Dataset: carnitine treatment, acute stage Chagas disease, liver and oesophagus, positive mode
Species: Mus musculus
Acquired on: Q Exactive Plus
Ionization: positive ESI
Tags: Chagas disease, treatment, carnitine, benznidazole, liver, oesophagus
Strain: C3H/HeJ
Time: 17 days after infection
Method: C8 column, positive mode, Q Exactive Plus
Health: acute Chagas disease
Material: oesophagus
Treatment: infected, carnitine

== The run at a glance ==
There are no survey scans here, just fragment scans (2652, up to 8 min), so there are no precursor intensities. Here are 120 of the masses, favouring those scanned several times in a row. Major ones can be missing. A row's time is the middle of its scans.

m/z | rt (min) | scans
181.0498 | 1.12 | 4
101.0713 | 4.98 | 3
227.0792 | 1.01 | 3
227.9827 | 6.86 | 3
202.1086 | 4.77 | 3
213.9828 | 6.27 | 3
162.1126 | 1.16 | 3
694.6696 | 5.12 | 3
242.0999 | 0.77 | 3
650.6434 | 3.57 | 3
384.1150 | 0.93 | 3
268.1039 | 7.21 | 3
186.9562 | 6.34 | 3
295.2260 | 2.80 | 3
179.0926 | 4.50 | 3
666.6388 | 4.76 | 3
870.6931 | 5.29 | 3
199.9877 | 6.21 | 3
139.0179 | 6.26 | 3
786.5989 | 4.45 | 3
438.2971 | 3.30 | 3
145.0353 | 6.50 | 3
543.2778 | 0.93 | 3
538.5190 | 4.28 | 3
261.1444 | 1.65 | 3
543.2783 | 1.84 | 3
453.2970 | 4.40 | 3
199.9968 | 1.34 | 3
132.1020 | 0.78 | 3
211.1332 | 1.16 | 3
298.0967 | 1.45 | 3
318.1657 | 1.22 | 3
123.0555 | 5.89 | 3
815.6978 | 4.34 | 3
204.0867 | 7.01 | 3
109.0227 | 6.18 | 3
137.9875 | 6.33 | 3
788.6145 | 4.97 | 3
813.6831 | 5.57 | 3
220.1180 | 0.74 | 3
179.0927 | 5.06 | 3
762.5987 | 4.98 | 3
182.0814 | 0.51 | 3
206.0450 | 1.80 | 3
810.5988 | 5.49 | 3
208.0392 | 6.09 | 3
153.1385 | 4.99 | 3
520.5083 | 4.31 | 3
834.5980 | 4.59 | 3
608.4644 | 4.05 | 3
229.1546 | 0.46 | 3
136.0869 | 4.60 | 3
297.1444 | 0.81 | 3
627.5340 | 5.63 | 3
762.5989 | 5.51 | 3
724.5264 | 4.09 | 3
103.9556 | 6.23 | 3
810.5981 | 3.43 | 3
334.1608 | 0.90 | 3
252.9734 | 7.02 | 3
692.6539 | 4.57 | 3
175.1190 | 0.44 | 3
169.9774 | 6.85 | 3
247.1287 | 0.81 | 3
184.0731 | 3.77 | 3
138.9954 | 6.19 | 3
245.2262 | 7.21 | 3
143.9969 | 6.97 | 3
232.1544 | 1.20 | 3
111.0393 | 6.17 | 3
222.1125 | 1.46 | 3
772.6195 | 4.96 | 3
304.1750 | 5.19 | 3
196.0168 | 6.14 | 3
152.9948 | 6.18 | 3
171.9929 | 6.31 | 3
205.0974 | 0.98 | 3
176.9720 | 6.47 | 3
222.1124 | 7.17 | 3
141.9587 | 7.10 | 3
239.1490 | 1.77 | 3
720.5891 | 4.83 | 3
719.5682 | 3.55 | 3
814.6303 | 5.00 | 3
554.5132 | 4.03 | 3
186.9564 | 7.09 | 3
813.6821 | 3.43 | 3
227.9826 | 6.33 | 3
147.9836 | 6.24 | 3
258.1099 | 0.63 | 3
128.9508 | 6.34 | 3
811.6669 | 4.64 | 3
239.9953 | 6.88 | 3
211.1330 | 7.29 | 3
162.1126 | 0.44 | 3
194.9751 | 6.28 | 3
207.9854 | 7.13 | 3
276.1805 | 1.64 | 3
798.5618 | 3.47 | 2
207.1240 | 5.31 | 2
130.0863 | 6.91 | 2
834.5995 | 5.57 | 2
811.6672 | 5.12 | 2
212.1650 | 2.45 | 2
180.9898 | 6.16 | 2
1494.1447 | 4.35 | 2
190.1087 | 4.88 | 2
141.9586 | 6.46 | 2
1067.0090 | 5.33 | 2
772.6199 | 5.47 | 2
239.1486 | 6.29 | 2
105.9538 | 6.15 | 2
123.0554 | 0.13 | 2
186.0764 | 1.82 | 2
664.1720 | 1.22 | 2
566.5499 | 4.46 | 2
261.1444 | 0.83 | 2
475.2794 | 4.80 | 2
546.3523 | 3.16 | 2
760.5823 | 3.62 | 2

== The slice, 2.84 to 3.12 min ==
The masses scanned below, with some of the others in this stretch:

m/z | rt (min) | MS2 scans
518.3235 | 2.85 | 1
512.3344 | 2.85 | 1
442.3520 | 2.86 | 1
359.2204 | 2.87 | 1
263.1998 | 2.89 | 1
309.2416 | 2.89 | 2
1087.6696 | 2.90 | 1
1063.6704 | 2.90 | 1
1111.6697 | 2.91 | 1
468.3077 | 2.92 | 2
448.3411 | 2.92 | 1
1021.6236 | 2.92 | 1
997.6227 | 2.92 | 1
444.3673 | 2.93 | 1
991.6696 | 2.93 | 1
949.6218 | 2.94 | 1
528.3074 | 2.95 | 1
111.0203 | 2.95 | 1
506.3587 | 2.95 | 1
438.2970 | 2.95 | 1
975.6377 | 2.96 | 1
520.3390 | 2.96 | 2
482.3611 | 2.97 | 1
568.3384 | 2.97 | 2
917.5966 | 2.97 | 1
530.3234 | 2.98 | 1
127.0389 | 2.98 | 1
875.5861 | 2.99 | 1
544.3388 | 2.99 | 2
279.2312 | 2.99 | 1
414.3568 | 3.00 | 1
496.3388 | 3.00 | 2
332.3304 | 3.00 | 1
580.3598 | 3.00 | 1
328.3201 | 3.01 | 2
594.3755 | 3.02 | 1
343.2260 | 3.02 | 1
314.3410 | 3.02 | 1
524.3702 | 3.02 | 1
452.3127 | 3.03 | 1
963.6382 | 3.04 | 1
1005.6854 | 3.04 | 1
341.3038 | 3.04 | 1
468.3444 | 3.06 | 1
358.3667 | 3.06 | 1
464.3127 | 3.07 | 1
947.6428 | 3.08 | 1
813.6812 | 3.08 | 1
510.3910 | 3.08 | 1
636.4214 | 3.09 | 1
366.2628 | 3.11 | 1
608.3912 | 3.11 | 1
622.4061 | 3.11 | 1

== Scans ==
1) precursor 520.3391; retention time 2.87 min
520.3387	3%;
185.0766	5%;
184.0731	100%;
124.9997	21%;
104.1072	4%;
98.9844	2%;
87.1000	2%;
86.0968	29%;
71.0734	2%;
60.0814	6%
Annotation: Level 3: LPC 18:2 | C26H50NO7P | [M+H]+.
Peaks:
  520.3387 C26H51NO7P+ precursor
  184.0731 C5H15NO4P+
  124.9997 C2H6O4P+
  104.1072 C5H14NO+
  86.0968 C5H12N+
  60.0814 C3H10N+

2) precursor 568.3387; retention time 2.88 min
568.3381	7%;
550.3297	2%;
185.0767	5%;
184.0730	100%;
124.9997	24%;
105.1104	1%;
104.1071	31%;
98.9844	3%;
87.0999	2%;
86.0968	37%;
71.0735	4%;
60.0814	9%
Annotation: lysophosphatidylcholine; LPC 22:6; C30H50NO7P; [M+H]+.
Peaks:
  568.3381 C30H51NO7P+ precursor
  184.0730 C5H15NO4P+
  124.9997 C2H6O4P+
  104.1071 C5H14NO+
  86.0968 C5H12N+
  60.0814 C3H10N+

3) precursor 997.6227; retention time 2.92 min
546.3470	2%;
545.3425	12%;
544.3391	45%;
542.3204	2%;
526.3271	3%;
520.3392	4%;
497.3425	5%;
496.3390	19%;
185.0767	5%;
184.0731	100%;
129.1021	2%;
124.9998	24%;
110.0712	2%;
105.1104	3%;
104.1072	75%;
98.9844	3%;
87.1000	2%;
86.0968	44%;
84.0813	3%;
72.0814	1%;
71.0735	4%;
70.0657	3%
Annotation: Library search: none. No confident formula. Small ions: 104.1072 C5H14NO+, 86.0968 C5H12N+. Commonly read as 104.1072 (choline), though other structures fit.

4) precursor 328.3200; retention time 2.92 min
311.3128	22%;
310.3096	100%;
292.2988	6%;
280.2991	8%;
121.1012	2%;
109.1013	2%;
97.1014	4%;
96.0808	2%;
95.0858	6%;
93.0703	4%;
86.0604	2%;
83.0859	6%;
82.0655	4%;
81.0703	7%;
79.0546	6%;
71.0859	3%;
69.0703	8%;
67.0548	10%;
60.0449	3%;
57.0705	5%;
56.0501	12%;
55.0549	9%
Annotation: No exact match. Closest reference: SPB 17:1;O2 ([M+H]+ 286.2741), shifted by +42.0470 (+C3H6). That gives C20H41NO2 ([M+H]+). Likely change: C3H6 more (longer chain). The link is tentative.
Peaks:
  310.3096 C20H40NO+ loss of H2O
  280.2991 C19H38N+ loss of CH4O2
  121.1012 C9H13+
  109.1013 C8H13+
  97.1014 C7H13+
  96.0808 C6H10N+
  95.0858 C7H11+
  93.0703 C7H9+
  86.0604 C4H8NO+
  83.0859 C6H11+
  82.0655 C5H8N+
  81.0703 C6H9+
  79.0546 C6H7+
  71.0859 C5H11+
  69.0703 C5H9+
  67.0548 C5H7+
  60.0449 C2H6NO+
  57.0705 C4H9+
  56.0501 C3H6N+
  55.0549 C4H7+

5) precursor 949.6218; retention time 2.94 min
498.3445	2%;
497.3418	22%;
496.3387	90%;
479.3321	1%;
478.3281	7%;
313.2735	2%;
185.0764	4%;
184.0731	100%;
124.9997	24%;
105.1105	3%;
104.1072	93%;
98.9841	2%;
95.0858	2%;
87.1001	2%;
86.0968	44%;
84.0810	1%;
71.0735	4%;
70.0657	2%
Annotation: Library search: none. No confident formula. Small ions: 104.1072 C5H14NO+, 86.0968 C5H12N+. Commonly read as 104.1072 (choline), though other structures fit.

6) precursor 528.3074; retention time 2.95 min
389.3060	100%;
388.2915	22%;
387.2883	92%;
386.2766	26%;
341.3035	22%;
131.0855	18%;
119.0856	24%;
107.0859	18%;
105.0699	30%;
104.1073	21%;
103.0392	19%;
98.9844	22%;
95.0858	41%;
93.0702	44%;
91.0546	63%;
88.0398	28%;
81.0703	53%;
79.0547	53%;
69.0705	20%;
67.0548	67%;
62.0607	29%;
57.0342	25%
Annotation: Composition C27H47NO7P+; not identified further. Class: Glycerophospholipids. A better scan would help confirm this.
Peaks:
  389.3060 C25H41O3+ loss of C2H6NO4P
  387.2883 C25H39O3+ loss of C2H8NO4P
  131.0855 C10H11+
  119.0856 C9H11+
  107.0859 C8H11+
  105.0699 C8H9+
  104.1073 C5H14NO+
  103.0392 C4H7O3+
  98.9844 H4O4P+
  95.0858 C7H11+
  93.0702 C7H9+
  91.0546 C7H7+
  88.0398 C3H6NO2+
  81.0703 C6H9+
  79.0547 C6H7+
  69.0705 C5H9+
  67.0548 C5H7+
  62.0607 C2H8NO+
  57.0342 C3H5O+

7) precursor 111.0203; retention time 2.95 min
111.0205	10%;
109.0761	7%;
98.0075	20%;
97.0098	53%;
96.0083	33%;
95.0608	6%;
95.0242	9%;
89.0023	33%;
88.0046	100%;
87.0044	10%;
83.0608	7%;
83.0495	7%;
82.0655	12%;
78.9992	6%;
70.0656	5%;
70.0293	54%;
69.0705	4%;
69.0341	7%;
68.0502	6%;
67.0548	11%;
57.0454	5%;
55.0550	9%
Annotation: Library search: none. No confident formula. Small ions: 96.0083 C4H2NO2+, 95.0242 C4H3N2O+.

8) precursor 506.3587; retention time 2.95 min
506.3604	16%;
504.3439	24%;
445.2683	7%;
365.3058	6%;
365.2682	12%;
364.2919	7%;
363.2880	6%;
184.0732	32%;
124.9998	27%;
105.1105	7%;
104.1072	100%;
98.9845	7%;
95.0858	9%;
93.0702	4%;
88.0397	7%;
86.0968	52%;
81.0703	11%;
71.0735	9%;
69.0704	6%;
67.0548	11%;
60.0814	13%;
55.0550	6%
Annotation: C26H53NO6P+; most likely C26H52NO6P as [M+H]+. No structure assigned. Class: Glycerophospholipids.
Peaks:
  506.3604 C26H53NO6P+ precursor
  365.3058 C23H41O3+
  184.0732 C5H15NO4P+
  124.9998 C2H6O4P+
  104.1072 C5H14NO+
  98.9845 H4O4P+
  95.0858 C7H11+
  93.0702 C7H9+
  88.0397 C3H6NO2+
  86.0968 C5H12N+
  81.0703 C6H9+
  69.0704 C5H9+
  67.0548 C5H7+
  60.0814 C3H10N+
  55.0550 C4H7+

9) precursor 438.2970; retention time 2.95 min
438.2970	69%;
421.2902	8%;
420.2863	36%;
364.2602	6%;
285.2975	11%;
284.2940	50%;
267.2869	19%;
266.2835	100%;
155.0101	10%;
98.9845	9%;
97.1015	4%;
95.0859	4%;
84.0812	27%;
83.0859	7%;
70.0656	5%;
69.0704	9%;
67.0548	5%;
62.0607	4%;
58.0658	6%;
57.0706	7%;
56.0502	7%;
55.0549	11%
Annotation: Level 3: C21H44NO6P | [M+H]+ | LPE O-16:1 or isomer.
Peaks:
  438.2970 C21H45NO6P+ precursor
  420.2863 C21H43NO5P+ loss of H2O
  364.2602 C18H39NO4P+ loss of C3H6O2
  284.2940 C18H38NO+ loss of C3H7O5P
  266.2835 C18H36N+ loss of C3H9O6P
  155.0101 C3H8O5P+
  98.9845 H4O4P+
  97.1015 C7H13+
  95.0859 C7H11+
  84.0812 C5H10N+
  83.0859 C6H11+

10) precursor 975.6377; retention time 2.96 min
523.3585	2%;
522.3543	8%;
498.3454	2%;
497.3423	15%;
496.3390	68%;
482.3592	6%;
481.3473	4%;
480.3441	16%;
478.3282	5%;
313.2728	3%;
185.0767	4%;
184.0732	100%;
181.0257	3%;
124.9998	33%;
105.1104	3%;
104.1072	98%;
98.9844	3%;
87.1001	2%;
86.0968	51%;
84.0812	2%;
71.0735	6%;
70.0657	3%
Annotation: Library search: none. No confident formula. Small ions: 104.1072 C5H14NO+, 86.0968 C5H12N+. Commonly read as 104.1072 (choline), though other structures fit.

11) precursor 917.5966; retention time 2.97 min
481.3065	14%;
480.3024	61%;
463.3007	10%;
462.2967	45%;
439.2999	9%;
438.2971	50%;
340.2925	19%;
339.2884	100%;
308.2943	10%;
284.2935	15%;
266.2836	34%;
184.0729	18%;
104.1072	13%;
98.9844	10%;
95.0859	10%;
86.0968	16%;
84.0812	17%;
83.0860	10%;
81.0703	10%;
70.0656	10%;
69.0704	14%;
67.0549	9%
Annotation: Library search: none. No confident formula. Small ions: 104.1072 C5H14NO+, 95.0859 C7H11+, 86.0968 C5H12N+, 84.0812 C5H10N+, 83.0860 C6H11+, 81.0703 C6H9+, 70.0656 C4H8N+, 69.0704 C5H9+, 67.0549 C5H7+. Commonly read as 84.0812 (lysine or pipecolate immonium), though other structures fit.

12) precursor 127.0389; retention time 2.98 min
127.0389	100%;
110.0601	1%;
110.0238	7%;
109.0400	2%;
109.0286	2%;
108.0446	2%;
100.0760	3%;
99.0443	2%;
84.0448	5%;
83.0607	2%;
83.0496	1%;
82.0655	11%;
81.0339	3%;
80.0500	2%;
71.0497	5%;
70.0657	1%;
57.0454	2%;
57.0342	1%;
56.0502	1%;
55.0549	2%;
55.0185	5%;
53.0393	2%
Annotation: Ion formula probably C6H7O3+.

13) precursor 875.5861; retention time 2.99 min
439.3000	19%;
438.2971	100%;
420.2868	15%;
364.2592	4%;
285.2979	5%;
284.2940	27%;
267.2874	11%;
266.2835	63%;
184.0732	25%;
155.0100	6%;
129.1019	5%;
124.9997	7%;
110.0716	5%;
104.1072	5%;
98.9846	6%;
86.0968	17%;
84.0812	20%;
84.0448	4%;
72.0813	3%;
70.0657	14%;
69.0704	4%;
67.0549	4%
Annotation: Elutes with scan 9, and together they fit one molecule, C21H44NO6P, as [M+H]+ there and [2M+H]+ here. The ion is then C42H89N2O12P2+.
Peaks:
  438.2971 C21H45NO6P+
  420.2868 C21H43NO5P+
  284.2940 C18H38NO+
  266.2835 C18H36N+
  184.0732 C5H15NO4P+
  129.1019 C6H13N2O+
  124.9997 C2H6O4P+
  104.1072 C5H14NO+
  98.9846 H4O4P+
  86.0968 C5H12N+
  84.0812 C5H10N+
  70.0657 C4H8N+

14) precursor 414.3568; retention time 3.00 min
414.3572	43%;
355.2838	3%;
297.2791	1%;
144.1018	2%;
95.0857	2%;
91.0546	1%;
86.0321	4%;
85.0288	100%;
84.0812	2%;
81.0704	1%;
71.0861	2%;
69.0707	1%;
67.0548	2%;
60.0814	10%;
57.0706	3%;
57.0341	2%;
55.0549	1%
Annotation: Level 3: CAR 17:0 | C24H47NO4 | [M+H]+.
Peaks:
  414.3572 C24H48NO4+ precursor
  85.0288 C4H5O2+
  60.0814 C3H10N+

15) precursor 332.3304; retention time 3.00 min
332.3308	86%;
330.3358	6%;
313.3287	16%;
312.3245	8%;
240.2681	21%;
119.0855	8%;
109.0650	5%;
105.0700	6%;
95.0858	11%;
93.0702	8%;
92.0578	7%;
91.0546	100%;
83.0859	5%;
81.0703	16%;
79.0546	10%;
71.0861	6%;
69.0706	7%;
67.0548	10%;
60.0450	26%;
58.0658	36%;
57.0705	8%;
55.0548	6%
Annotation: [M]+ of C23H42N; probably Benzyl-dimethyl-tetradecylammonium, CCCCCCCCCCCCCC[N+](C)(C)Cc1ccccc1 or a near isomer.
Peaks:
  332.3308 C23H42N+ precursor
  240.2681 C16H34N+ loss of C7H8
  119.0855 C9H11+
  105.0700 C8H9+
  95.0858 C7H11+
  93.0702 C7H9+
  91.0546 C7H7+
  83.0859 C6H11+
  81.0703 C6H9+
  79.0546 C6H7+
  71.0861 C5H11+
  69.0706 C5H9+
  67.0548 C5H7+
  58.0658 C3H8N+
  57.0705 C4H9+
  55.0548 C4H7+

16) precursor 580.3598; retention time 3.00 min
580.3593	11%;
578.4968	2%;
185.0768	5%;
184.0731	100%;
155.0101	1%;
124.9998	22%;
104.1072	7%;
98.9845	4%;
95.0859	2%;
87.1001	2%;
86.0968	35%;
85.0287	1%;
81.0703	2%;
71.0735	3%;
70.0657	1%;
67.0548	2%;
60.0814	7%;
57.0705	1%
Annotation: C28H55NO9P+; most likely C28H54NO9P as [M+H]+. No structure assigned. Class: Glycerophospholipids.
Peaks:
  580.3593 C28H55NO9P+ precursor
  184.0731 C5H15NO4P+
  124.9998 C2H6O4P+
  104.1072 C5H14NO+
  98.9845 H4O4P+
  86.0968 C5H12N+
  60.0814 C3H10N+

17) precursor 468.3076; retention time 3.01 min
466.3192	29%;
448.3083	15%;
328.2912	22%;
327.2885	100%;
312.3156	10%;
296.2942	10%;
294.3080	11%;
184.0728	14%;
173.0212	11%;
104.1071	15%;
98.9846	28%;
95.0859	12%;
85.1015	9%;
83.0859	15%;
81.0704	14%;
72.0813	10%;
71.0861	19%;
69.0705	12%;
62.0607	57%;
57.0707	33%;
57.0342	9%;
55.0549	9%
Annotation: Composition C22H47NO7P+; not identified further.
Peaks:
  327.2885 C20H39O3+ loss of C2H8NO4P
  296.2942 C19H38NO+ loss of C3H9O6P
  184.0728 C5H15NO4P+
  173.0212 C3H10O6P+
  104.1071 C5H14NO+
  98.9846 H4O4P+
  95.0859 C7H11+
  85.1015 C6H13+
  83.0859 C6H11+
  81.0704 C6H9+
  72.0813 C4H10N+
  71.0861 C5H11+
  69.0705 C5H9+
  62.0607 C2H8NO+
  57.0707 C4H9+
  57.0342 C3H5O+
  55.0549 C4H7+

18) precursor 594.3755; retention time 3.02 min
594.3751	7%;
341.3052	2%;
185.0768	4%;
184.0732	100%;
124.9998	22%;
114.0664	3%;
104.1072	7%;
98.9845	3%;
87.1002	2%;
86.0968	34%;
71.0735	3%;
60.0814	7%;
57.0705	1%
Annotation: Likely the lipid PC 21:1;O (C29H57NO9P, [M]+).
Peaks:
  594.3751 C29H57NO9P+ precursor
  184.0732 C5H15NO4P+
  124.9998 C2H6O4P+
  104.1072 C5H14NO+
  86.0968 C5H12N+
  60.0814 C3H10N+

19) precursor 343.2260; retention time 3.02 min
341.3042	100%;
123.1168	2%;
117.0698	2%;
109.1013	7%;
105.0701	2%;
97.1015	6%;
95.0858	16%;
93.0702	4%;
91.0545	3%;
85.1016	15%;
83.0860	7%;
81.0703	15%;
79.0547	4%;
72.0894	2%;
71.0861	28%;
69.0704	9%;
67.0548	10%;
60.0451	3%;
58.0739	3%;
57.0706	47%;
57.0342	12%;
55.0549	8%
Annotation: Composition C22H31O3+; not identified further.
Peaks:
  109.1013 C8H13+
  97.1015 C7H13+
  95.0858 C7H11+
  85.1016 C6H13+
  83.0860 C6H11+
  81.0703 C6H9+
  79.0547 C6H7+
  71.0861 C5H11+
  69.0704 C5H9+
  67.0548 C5H7+
  57.0706 C4H9+
  57.0342 C3H5O+
  55.0549 C4H7+

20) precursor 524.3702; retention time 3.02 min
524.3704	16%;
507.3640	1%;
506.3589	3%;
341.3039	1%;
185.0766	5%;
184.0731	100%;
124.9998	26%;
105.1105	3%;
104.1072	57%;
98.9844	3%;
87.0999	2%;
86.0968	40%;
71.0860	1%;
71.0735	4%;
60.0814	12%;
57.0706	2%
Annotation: [M+H]+ of LPC 18:0, C26H54NO7P (rule-based lipid annotation).
Peaks:
  524.3704 C26H55NO7P+ precursor
  184.0731 C5H15NO4P+
  124.9998 C2H6O4P+
  104.1072 C5H14NO+
  86.0968 C5H12N+
  60.0814 C3H10N+

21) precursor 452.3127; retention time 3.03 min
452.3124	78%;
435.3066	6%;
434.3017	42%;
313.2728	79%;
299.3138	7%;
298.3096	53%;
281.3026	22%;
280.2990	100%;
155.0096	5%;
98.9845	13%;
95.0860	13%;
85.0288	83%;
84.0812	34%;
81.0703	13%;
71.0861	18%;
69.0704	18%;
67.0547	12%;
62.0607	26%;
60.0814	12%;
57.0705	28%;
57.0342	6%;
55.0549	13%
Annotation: Elutes with scan 14, and the two masses fit one molecule, C24H47NO4, as [M+H]+ there and [M+K]+ here. Likely the lipid CAR 17:0 (C24H47NO4, [M+K]+). Another ion of the same compound would help confirm this.
Peaks:
  452.3124 C24H47KNO4+ precursor
  313.2728 C19H37O3+ loss of C5H10KNO
  298.3096 C19H40NO+ loss of C5H7KO3
  280.2990 C19H38N+ loss of C5H9KO4
  98.9845 C2H4KO2+
  95.0860 C7H11+
  85.0288 C4H5O2+
  84.0812 C5H10N+
  81.0703 C6H9+
  71.0861 C5H11+
  69.0704 C5H9+
  67.0547 C5H7+
  62.0607 C2H8NO+
  60.0814 C3H10N+
  57.0705 C4H9+
  57.0342 C3H5O+
  55.0549 C4H7+

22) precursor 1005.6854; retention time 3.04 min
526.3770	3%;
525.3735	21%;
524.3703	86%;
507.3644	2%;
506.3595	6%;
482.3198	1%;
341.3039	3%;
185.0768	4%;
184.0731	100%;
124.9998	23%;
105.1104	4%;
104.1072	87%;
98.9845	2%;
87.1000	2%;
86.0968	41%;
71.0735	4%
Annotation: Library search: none. No confident formula. Small ions: 104.1072 C5H14NO+, 86.0968 C5H12N+. Commonly read as 104.1072 (choline), though other structures fit.

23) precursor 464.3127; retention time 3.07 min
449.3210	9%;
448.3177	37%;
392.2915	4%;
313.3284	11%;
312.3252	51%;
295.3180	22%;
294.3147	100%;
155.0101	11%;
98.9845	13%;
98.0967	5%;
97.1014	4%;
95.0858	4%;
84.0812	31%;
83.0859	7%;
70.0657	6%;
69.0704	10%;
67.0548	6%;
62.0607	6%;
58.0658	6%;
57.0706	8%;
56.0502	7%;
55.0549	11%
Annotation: Likely the lipid LPE O-18:2 (C23H46NO6P, [M+H]+).
Peaks:
  392.2915 C20H43NO4P+ loss of C3H4O2
  312.3252 C20H42NO+ loss of C3H5O5P
  294.3147 C20H40N+ loss of C3H7O6P
  155.0101 C3H8O5P+
  98.9845 H4O4P+
  98.0967 C6H12N+
  97.1014 C7H13+
  95.0858 C7H11+
  84.0812 C5H10N+
  83.0859 C6H11+
  70.0657 C4H8N+
  69.0704 C5H9+
  67.0548 C5H7+
  62.0607 C2H8NO+
  58.0658 C3H8N+
  57.0706 C4H9+
  56.0502 C3H6N+
  55.0549 C4H7+

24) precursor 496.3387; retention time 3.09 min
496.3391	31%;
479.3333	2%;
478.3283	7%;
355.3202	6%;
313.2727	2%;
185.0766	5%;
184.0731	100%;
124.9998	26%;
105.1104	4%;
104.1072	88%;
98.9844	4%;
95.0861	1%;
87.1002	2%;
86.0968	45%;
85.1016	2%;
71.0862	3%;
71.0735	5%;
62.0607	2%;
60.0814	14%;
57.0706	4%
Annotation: Composition C24H51NO7P+; not identified further. Class: Glycerophospholipids.
Peaks:
  496.3391 C24H51NO7P+ precursor
  478.3283 C24H49NO6P+ loss of H2O
  355.3202 C22H43O3+ loss of C2H8NO4P
  184.0731 C5H15NO4P+
  124.9998 C2H6O4P+
  104.1072 C5H14NO+
  86.0968 C5H12N+
  60.0814 C3H10N+
  57.0706 C4H9+

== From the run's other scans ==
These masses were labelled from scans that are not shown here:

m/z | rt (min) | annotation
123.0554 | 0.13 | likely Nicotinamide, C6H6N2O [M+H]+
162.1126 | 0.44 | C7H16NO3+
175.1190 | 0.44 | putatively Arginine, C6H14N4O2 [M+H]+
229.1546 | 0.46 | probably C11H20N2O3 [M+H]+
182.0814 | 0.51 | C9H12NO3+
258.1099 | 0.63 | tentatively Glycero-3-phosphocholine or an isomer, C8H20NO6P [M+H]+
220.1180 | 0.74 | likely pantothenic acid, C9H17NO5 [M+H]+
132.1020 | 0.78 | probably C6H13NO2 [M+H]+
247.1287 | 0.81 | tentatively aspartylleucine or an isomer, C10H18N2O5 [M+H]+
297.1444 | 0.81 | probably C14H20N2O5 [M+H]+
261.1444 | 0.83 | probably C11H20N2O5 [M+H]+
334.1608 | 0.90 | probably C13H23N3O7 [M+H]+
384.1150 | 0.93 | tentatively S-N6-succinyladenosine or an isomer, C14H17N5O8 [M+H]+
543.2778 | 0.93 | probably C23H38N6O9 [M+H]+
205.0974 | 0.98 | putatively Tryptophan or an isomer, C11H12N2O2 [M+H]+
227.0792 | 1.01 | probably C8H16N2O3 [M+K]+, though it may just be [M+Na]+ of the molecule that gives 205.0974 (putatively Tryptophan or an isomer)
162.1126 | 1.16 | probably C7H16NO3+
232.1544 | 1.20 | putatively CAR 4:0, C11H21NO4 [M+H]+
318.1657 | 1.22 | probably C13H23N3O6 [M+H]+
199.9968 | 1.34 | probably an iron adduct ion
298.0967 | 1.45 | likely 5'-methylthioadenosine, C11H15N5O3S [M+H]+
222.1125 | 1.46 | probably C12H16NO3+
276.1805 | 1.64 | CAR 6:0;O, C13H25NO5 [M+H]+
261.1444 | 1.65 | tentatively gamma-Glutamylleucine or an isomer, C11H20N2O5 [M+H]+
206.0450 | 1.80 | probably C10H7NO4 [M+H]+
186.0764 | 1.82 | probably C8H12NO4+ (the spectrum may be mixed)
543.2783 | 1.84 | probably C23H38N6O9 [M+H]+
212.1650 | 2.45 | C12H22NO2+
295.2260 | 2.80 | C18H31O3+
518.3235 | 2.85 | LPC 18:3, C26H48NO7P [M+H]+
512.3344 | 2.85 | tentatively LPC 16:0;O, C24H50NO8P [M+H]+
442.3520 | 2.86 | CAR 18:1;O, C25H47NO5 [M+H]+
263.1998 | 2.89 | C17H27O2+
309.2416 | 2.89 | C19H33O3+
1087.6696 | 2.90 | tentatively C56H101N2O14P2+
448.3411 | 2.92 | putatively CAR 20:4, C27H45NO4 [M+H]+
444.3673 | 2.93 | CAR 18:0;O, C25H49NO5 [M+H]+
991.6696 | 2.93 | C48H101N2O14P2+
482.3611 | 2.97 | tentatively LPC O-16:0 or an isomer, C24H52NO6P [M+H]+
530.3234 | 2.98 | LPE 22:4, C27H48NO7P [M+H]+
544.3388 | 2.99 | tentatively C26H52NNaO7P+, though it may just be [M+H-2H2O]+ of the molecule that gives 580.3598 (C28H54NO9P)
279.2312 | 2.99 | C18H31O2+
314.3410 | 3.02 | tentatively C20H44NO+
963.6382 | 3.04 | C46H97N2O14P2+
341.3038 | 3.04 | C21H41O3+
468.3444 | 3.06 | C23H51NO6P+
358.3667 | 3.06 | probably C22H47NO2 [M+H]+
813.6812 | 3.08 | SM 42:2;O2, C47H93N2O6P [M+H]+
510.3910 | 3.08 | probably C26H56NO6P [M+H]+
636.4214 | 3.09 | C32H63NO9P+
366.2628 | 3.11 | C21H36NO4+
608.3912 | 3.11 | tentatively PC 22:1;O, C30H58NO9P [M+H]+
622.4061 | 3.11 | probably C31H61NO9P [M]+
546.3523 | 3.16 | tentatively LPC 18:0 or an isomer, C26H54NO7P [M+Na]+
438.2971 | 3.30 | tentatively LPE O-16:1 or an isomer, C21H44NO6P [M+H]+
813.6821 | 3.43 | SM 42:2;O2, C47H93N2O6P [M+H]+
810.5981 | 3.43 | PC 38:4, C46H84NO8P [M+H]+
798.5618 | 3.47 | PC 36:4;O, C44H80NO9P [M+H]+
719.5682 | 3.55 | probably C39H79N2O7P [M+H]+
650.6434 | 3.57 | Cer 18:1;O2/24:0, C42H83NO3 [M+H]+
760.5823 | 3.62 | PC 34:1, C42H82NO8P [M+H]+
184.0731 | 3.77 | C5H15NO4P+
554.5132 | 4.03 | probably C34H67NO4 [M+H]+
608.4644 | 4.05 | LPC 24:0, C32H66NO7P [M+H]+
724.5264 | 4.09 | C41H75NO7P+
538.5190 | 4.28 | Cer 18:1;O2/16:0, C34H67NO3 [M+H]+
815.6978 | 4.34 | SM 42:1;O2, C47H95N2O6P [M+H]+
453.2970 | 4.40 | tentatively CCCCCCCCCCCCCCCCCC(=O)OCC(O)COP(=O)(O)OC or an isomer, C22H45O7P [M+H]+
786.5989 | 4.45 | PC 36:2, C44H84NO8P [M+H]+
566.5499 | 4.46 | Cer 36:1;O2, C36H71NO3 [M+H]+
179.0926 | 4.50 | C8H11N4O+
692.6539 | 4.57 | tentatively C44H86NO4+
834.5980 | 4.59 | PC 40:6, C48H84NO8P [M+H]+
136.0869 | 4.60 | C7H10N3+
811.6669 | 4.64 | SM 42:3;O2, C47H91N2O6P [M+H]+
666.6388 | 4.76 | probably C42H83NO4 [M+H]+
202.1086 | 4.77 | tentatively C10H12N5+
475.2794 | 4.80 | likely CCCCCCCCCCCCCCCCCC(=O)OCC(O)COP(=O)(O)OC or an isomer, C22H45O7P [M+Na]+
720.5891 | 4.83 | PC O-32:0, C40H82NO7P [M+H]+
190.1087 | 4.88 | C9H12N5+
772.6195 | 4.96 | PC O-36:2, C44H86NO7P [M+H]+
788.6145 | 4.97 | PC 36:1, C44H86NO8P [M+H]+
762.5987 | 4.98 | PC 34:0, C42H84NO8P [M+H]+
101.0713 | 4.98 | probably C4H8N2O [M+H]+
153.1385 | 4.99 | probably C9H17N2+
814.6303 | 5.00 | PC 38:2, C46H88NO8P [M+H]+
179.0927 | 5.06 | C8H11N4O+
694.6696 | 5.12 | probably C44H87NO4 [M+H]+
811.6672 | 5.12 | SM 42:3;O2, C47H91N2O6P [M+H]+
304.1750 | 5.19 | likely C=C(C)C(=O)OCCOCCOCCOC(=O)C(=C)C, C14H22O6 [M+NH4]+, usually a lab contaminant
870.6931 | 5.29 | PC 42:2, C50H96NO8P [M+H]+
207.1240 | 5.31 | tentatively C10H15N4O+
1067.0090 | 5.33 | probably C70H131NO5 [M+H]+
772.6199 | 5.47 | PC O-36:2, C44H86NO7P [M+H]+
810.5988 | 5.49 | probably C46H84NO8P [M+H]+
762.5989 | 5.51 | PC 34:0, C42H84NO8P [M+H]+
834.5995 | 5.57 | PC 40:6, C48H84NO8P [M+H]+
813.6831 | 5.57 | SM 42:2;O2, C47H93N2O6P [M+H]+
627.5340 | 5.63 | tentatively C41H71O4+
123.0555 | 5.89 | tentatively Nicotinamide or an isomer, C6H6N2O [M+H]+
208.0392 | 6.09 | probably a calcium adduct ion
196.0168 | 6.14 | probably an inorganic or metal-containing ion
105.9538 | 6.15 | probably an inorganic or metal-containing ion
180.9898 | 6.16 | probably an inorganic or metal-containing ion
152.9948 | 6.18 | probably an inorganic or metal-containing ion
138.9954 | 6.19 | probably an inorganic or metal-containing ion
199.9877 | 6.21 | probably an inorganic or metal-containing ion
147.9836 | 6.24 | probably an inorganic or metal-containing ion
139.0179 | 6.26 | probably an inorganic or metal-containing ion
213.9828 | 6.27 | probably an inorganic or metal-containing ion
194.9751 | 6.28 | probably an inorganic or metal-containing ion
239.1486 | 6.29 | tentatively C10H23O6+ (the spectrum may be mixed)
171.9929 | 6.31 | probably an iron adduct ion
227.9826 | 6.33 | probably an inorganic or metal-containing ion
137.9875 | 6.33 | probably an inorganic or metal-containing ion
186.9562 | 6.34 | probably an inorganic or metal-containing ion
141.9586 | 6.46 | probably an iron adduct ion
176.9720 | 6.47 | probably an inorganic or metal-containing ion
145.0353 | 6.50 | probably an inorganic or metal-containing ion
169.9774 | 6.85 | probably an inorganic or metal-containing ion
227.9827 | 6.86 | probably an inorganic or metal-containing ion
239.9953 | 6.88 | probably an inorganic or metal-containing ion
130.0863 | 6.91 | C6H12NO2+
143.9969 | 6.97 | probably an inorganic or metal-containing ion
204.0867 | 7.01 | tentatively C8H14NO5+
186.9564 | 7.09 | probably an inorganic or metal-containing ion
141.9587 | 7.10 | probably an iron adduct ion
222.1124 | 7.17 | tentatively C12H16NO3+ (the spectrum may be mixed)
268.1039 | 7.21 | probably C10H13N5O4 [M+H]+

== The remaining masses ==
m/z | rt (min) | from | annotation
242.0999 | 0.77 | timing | probably [M+Na]+ of the molecule that gives 220.1180 (likely pantothenic acid)
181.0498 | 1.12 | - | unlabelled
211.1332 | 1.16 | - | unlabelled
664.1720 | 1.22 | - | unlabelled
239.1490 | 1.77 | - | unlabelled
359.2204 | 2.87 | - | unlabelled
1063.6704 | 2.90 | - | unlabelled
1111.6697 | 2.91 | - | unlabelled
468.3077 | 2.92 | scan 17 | C22H47NO7P+
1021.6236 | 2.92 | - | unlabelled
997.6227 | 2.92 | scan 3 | unlabelled
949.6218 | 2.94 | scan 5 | unlabelled
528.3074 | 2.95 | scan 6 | probably C27H47NO7P+
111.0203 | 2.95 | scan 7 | unlabelled
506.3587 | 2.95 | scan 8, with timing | probably [M+H-H2O]+ of the molecule that gives 524.3702 (LPC 18:0)
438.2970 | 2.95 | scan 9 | tentatively LPE O-16:1 or an isomer, C21H44NO6P [M+H]+
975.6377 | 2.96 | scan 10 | unlabelled
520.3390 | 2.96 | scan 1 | LPC 18:2, C26H50NO7P [M+H]+
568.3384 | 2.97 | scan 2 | LPC 22:6, C30H50NO7P [M+H]+
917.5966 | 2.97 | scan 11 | unlabelled
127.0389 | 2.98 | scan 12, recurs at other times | tentatively C6H7O3+ (perhaps background, or a peak's tail)
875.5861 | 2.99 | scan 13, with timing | probably [2M+H]+ of the molecule that gives 438.2970 (tentatively LPE O-16:1 or an isomer)
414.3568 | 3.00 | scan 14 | CAR 17:0, C24H47NO4 [M+H]+
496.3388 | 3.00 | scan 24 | C24H51NO7P+
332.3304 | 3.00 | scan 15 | likely Benzyl-dimethyl-tetradecylammonium or an isomer, C23H42N [M]+, usually a lab contaminant
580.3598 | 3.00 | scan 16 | probably C28H54NO9P [M+H]+
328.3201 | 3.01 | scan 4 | probably C20H41NO2 [M+H]+
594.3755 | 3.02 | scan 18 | likely PC 21:1;O, C29H57NO9P [M]+
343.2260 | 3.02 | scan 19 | C22H31O3+
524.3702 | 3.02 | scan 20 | LPC 18:0, C26H54NO7P [M+H]+
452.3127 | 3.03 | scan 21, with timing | probably [M+K]+ of the molecule that gives 414.3568 (CAR 17:0)
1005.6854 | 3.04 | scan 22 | unlabelled
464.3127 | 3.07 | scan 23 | likely LPE O-18:2, C23H46NO6P [M+H]+
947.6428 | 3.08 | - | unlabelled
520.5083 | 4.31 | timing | probably [M+H-H2O]+ of the molecule that gives 538.5190 (Cer 18:1;O2/16:0)
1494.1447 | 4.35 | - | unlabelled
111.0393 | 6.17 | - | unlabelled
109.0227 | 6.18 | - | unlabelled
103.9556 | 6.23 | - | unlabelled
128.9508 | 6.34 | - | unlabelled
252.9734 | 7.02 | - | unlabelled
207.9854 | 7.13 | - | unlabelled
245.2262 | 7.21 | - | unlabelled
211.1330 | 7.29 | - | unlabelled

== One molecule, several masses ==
- At 0.74 min, 2 masses probably come from one molecule, likely pantothenic acid (C9H17NO5): 220.1180 [M+H]+ and 242.0999 [M+Na]+.
- At 2.95 min, 2 masses probably come from one molecule, tentatively LPE O-16:1 or an isomer (C21H44NO6P): 438.2970 [M+H]+ and 875.5861 [2M+H]+.
- At 3.00 min, 2 masses probably come from one molecule, CAR 17:0 (C24H47NO4): 414.3568 [M+H]+ and 452.3127 [M+K]+.
- At 3.02 min, 2 masses probably come from one molecule, LPC 18:0 (C26H54NO7P): 524.3702 [M+H]+ and 506.3587 [M+H-H2O]+.
- At 4.28 min, 2 masses probably come from one molecule, Cer 18:1;O2/16:0 (C34H67NO3): 538.5190 [M+H]+ and 520.5083 [M+H-H2O]+.